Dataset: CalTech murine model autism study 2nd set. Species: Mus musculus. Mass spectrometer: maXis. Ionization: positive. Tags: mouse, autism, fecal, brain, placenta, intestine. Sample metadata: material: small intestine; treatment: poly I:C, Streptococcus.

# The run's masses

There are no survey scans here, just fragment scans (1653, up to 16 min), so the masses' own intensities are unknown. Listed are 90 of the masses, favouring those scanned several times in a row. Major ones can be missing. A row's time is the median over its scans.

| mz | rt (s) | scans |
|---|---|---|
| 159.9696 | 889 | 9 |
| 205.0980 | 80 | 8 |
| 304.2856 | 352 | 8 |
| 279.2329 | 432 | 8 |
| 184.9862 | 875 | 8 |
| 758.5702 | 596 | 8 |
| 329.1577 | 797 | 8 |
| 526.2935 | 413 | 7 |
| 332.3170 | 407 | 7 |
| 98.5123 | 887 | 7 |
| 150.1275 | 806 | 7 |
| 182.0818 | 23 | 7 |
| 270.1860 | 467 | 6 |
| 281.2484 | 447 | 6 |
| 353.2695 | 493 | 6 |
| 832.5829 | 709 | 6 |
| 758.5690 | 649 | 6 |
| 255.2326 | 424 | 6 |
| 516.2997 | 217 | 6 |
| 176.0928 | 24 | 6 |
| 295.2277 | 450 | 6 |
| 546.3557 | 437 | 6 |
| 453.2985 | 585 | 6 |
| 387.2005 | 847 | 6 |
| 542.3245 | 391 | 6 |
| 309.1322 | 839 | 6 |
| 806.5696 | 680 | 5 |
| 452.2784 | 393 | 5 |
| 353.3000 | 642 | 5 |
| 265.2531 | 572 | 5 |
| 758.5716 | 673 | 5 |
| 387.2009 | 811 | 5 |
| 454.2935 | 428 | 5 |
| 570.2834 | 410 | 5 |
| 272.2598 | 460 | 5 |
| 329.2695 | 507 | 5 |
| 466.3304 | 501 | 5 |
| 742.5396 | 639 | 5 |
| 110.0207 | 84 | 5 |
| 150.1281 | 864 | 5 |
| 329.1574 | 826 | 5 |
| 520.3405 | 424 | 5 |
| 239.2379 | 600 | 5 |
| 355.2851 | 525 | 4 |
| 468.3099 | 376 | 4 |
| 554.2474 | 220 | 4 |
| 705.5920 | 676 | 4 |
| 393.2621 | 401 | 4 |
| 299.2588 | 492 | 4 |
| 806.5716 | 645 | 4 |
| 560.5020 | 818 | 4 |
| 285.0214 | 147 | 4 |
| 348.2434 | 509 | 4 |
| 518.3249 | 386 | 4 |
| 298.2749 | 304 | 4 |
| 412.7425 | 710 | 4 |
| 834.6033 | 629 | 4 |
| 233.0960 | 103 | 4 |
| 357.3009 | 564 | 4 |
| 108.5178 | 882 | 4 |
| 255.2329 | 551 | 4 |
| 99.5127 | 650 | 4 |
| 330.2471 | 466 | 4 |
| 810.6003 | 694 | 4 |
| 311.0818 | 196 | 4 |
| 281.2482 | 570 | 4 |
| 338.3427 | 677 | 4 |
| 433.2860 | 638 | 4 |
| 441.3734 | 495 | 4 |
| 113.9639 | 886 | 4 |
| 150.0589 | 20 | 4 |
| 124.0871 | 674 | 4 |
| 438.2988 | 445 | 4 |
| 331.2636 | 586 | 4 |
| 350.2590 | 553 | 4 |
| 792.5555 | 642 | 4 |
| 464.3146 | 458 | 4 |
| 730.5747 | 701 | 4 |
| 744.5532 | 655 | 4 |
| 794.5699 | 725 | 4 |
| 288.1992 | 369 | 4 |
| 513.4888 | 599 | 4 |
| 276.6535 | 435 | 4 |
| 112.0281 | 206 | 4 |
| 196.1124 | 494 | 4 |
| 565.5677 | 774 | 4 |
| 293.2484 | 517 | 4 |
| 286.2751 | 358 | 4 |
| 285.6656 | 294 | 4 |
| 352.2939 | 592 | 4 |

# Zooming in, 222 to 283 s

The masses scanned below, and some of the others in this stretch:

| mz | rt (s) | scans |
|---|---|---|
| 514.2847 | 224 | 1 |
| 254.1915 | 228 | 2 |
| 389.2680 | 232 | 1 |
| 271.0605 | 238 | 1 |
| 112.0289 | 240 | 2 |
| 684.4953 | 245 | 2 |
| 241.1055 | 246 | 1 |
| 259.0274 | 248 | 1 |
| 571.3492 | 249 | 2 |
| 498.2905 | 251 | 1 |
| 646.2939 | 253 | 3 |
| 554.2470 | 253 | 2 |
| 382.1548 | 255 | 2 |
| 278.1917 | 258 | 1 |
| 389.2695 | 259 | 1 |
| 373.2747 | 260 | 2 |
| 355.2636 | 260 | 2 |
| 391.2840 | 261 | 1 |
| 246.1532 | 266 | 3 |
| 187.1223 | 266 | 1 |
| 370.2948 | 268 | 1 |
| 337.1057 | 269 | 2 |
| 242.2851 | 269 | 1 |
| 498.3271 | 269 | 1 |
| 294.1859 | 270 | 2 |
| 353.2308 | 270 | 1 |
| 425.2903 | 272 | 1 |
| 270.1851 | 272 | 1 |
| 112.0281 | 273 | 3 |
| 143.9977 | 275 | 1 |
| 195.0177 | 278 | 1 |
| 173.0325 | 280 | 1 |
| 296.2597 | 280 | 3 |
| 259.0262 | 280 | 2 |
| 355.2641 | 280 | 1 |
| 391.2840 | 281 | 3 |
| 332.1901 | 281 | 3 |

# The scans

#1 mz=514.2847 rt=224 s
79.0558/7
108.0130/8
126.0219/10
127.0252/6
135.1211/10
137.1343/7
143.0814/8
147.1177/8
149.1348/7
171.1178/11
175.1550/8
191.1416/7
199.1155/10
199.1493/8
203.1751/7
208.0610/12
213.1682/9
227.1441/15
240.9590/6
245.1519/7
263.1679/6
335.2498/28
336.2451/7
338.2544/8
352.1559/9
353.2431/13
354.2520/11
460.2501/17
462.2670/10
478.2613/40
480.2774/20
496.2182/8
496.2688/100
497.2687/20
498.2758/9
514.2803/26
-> Ion C26H44NO7S+, likely [M+H]+ of C26H43NO7S; structure open.

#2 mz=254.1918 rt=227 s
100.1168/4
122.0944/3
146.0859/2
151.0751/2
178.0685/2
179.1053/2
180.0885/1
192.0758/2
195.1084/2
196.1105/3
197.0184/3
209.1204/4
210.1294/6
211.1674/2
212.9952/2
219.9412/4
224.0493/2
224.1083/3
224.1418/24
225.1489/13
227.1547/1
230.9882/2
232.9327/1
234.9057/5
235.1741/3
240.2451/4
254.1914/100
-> Tentative composition C18H24N+. This scan alone may not settle the call.

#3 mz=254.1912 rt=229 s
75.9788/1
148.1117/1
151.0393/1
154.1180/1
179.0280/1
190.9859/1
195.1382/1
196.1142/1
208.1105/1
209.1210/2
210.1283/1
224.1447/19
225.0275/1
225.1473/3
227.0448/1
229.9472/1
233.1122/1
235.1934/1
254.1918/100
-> Tentative composition C18H24N+. This scan alone may not settle the call. Confidence 0.81.
Assigned peaks: m/z 210.1283 C15H16N+ loss of C3H8; m/z 224.1447 C16H18N+ loss of C2H6; m/z 254.1918 C18H24N+ precursor

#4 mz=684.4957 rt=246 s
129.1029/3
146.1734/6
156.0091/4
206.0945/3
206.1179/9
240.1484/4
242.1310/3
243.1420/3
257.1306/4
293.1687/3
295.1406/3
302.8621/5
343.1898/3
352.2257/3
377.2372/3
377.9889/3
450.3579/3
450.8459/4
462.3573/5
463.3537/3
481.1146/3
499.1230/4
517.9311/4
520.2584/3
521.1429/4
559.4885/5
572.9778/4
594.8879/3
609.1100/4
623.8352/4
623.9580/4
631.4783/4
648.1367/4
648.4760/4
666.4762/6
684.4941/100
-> Tentative composition C40H66N3O6+. This scan alone may not settle the call.

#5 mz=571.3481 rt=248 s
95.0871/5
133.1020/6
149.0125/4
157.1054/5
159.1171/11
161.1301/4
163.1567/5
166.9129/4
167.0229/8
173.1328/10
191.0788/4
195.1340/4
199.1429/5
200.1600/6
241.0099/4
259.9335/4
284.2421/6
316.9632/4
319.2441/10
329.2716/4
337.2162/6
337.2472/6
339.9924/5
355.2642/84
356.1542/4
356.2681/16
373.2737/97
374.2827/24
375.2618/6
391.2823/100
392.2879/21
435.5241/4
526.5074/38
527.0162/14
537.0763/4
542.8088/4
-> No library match. No formula scored well. Fragments with one fitting formula: 173.1328 C13H17+, 159.1171 C12H15+, 133.1020 C10H13+.

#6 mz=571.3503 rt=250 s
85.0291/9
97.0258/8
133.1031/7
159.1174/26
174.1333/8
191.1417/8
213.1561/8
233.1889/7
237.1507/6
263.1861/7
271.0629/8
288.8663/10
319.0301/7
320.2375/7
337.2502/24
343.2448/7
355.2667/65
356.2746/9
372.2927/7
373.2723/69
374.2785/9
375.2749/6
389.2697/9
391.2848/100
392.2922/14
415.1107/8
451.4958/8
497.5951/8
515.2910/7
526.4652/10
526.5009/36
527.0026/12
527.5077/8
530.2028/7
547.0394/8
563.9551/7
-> Tentative composition C30H51O10+.

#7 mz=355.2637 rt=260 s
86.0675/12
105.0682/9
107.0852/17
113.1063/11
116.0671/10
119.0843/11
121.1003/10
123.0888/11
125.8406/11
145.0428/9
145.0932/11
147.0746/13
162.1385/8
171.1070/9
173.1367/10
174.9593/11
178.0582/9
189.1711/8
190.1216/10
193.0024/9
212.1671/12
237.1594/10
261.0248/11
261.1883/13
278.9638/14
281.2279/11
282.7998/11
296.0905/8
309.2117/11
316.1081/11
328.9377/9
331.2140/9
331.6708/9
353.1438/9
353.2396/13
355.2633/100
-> Tentative composition C24H35O2+. Much of the strong signal is not assigned to this ion.

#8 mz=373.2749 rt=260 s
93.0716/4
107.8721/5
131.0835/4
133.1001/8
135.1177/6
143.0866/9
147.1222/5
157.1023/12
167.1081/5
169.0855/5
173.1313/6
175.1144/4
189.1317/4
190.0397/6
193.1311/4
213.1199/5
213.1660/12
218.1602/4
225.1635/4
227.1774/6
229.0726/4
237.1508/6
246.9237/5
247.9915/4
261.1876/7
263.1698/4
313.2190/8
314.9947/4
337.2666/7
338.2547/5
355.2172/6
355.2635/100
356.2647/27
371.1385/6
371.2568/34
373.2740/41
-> Composition C24H37O3+; not identified further. Confidence 0.99. Class: Steroids and steroid derivatives.
Assigned peaks: m/z 135.1177 C10H15+; m/z 143.0866 C11H11+; m/z 157.1023 C12H13+; m/z 167.1081 C10H15O2+; m/z 169.0855 C9H13O3+; m/z 225.1635 C17H21+; m/z 313.2190 C21H29O2+ loss of C3H8O; m/z 355.2635 C24H35O2+ loss of H2O; m/z 373.2740 C24H37O3+ precursor

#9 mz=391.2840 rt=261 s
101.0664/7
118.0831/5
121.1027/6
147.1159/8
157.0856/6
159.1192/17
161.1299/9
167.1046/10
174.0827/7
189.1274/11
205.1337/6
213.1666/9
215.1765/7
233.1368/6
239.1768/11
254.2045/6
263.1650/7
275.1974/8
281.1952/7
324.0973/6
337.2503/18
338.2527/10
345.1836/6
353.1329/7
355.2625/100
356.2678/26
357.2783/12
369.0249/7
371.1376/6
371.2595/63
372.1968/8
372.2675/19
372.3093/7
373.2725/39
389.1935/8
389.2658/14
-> Ion C24H39O4+, likely [M+H]+ of C24H38O4; structure open.

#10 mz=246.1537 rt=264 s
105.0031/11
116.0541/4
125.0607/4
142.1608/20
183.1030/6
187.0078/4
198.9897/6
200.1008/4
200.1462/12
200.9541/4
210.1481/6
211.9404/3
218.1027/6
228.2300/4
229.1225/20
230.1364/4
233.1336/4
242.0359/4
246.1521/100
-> Tentative composition C12H24NO2S+. This scan alone may not settle the call.

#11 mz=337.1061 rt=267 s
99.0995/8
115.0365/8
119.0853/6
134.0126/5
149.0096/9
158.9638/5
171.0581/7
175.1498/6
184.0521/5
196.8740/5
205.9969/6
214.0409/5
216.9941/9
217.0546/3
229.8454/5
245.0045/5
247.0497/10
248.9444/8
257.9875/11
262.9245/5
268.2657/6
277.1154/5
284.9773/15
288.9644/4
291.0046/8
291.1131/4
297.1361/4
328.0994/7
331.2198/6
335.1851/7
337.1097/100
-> Tentative composition C20H17O5+. This scan alone may not settle the call.

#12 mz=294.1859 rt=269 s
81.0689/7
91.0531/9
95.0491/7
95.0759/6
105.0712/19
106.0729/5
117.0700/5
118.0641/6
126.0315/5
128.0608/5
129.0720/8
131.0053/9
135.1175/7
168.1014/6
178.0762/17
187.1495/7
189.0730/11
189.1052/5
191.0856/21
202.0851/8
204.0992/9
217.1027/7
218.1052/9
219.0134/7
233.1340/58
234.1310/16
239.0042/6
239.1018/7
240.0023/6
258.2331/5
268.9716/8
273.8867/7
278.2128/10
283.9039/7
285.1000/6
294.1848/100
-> Composition C20H24NO+; not identified further.

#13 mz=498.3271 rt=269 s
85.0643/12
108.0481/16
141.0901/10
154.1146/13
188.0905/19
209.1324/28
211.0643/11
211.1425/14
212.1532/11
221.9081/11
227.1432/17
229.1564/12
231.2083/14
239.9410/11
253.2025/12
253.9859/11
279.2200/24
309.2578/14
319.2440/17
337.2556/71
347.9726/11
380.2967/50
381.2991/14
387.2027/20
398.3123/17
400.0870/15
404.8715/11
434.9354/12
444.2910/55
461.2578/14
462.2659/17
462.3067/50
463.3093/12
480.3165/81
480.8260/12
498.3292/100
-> Tentative composition C27H48NO5S+. Confidence 0.80. Class: Steroids and steroid derivatives.
Assigned peaks: m/z 85.0643 C5H9O+; m/z 108.0481 C3H10NOS+; m/z 209.1324 C16H17+; m/z 211.0643 C7H15O5S+; m/z 227.1432 C16H19O+; m/z 279.2200 C17H29NO2+•; m/z 319.2440 C24H31+; m/z 380.2967 C26H38NO+; m/z 398.3123 C23H44NO2S+; m/z 462.3067 C27H44NO3S+ loss of 2 H2O; m/z 480.3165 C27H46NO4S+ loss of H2O; m/z 498.3292 C27H48NO5S+ precursor
Chance of each structure for C27H47NO5S [M+H]+: CC(CCC(=O)NCCS(C)=O)C1CCC2C3C(O)CC4CC(O)CCC4(C)C3CC(O)C12C: 0.15; CC(CCC(=O)NCCS(C)(=O)=O)C1CCC2C3C(O)CC4CC(O)CCC4(C)C3CCC12C: 0.11; CC(CCC(=O)NCCS(C)(=O)=O)C1CCC2C3CCC4CC(O)CCC4(C)C3CC(O)C12C: 0.05; not listed: 0.69

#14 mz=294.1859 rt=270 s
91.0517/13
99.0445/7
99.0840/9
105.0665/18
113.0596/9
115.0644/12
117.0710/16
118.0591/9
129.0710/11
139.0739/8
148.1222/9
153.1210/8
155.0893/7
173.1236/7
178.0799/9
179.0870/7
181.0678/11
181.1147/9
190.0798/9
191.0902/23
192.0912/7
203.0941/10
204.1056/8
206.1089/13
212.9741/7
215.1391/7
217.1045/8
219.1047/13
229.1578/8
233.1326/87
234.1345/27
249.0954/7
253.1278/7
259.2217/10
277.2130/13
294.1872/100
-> [M+H]+ of C20H23NO; best candidate, uncertain: Amitriptylinoxide, C[N+](C)([O-])CCC=C1c2ccccc2CCc2ccccc21.

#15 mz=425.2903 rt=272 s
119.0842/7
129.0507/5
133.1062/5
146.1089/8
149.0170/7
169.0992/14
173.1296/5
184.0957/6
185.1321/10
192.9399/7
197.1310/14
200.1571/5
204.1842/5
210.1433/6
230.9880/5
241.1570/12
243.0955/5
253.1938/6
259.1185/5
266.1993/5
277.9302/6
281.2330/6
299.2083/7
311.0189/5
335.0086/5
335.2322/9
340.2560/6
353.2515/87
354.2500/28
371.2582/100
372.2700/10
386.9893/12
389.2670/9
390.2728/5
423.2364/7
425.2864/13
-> Composition C24H41O6+; not identified further. Much of the strong signal is not assigned to this ion.

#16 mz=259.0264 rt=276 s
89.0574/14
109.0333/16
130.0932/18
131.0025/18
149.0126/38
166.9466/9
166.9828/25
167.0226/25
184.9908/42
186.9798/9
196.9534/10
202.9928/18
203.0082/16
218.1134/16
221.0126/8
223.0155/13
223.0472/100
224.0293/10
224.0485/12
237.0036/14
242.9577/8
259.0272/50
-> Reads as iron adduct ion (FeC9H15O5+). This scan alone may not settle the call. Confidence 0.77.

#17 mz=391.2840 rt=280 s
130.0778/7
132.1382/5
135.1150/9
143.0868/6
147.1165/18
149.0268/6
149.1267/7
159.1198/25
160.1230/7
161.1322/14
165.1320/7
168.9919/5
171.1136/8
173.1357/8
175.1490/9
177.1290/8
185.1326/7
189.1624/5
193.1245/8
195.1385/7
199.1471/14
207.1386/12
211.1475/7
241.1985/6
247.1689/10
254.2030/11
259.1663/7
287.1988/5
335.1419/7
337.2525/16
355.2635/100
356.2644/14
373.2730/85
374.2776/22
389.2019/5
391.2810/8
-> Composition C24H39O4+; not identified further. Confidence 1.00. Class: Steroids and steroid derivatives.
Assigned peaks: m/z 143.0868 C11H11+; m/z 147.1165 C11H15+; m/z 161.1322 C12H17+; m/z 175.1490 C13H19+; m/z 177.1290 C12H17O+; m/z 185.1326 C14H17+; m/z 195.1385 C12H19O2+; m/z 207.1386 C13H19O2+; m/z 247.1689 C16H23O2+; m/z 254.2030 C19H26+•; m/z 337.2525 C24H33O+ loss of 3 H2O; m/z 355.2635 C24H35O2+ loss of 2 H2O; m/z 373.2730 C24H37O3+ loss of H2O; m/z 391.2810 C24H39O4+ precursor
Chance of each structure for C24H38O4 [M+H]+: 7alpha-hydroxy-3-oxo-5beta-cholan-24-oate, CC(CCC(=O)O)C1CCC2C3C(O)CC4CC(=O)CCC4(C)C3CCC12C: 0.07; 3beta-Hydroxy-11-oxo-5beta-cholan-24-oic Acid, CC(CCC(=O)O)C1CCC2C3CCC4CC(O)CCC4(C)C3C(=O)CC12C: 0.06; 3a,7k-chenodeoxy-cholic-acid, CC(CCC(=O)O)C1CCC2C3C(=O)CC4CC(O)CCC4(C)C3CCC12C: 0.03; not listed: 0.84

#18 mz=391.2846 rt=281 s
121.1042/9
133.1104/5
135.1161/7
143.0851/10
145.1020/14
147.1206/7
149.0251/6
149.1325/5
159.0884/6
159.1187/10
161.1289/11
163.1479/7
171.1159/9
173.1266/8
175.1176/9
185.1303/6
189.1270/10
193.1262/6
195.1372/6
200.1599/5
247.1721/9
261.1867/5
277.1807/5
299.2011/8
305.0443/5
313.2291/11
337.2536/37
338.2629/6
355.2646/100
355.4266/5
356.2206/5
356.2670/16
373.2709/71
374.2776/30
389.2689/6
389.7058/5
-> Composition C24H39O4+; not identified further. Confidence 1.00. Class: Steroids and steroid derivatives.
Assigned peaks: m/z 143.0851 C11H11+; m/z 145.1020 C11H13+; m/z 149.1325 C11H17+; m/z 163.1479 C12H19+; m/z 189.1270 C13H17O+; m/z 261.1867 C17H25O2+; m/z 277.1807 C17H25O3+; m/z 337.2536 C24H33O+ loss of 3 H2O; m/z 355.2646 C24H35O2+ loss of 2 H2O

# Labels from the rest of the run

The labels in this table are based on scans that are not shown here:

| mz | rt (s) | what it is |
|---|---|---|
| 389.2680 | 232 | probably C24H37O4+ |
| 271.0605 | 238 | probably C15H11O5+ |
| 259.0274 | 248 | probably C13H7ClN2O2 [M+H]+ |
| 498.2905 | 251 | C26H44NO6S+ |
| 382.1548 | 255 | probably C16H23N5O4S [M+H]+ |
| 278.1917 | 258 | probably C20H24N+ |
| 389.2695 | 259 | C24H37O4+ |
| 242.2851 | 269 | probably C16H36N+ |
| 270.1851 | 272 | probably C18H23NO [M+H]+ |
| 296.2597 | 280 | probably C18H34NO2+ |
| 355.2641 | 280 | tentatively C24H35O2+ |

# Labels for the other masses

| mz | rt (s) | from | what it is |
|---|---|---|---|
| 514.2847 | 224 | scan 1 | probably C26H43NO7S [M+H]+ |
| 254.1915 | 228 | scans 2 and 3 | tentatively C18H24N+ |
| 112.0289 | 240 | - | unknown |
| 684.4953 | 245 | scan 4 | tentatively C40H66N3O6+ |
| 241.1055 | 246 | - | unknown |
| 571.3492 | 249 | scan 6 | tentatively C30H51O10+ |
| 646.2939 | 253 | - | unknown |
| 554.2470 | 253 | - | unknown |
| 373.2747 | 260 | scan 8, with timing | probably [M+H-H2O]+ of the molecule that gives 391.2840 (C24H38O4) |
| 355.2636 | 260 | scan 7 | tentatively C24H35O2+ (the spectrum may be mixed) |
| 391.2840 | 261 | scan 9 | probably C24H38O4 [M+H]+ |
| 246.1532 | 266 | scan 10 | tentatively C12H24NO2S+ |
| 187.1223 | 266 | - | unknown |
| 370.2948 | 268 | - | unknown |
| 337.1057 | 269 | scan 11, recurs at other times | tentatively C20H17O5+ (perhaps background, or a peak's tail) |
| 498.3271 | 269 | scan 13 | tentatively C27H48NO5S+ |
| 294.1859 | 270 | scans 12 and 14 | tentatively Amitriptylinoxide, C20H23NO [M+H]+ |
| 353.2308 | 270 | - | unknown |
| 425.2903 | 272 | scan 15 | probably C24H41O6+ (the spectrum may be mixed) |
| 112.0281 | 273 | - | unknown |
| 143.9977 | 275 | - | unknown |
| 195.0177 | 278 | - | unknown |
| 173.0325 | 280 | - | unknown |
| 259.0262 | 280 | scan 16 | probably an iron adduct ion |
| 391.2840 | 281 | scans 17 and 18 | C24H39O4+ |
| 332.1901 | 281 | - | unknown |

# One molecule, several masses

- At 261 s, 2 masses probably come from one molecule, C24H38O4: 391.2840 [M+H]+ and 373.2747 [M+H-H2O]+.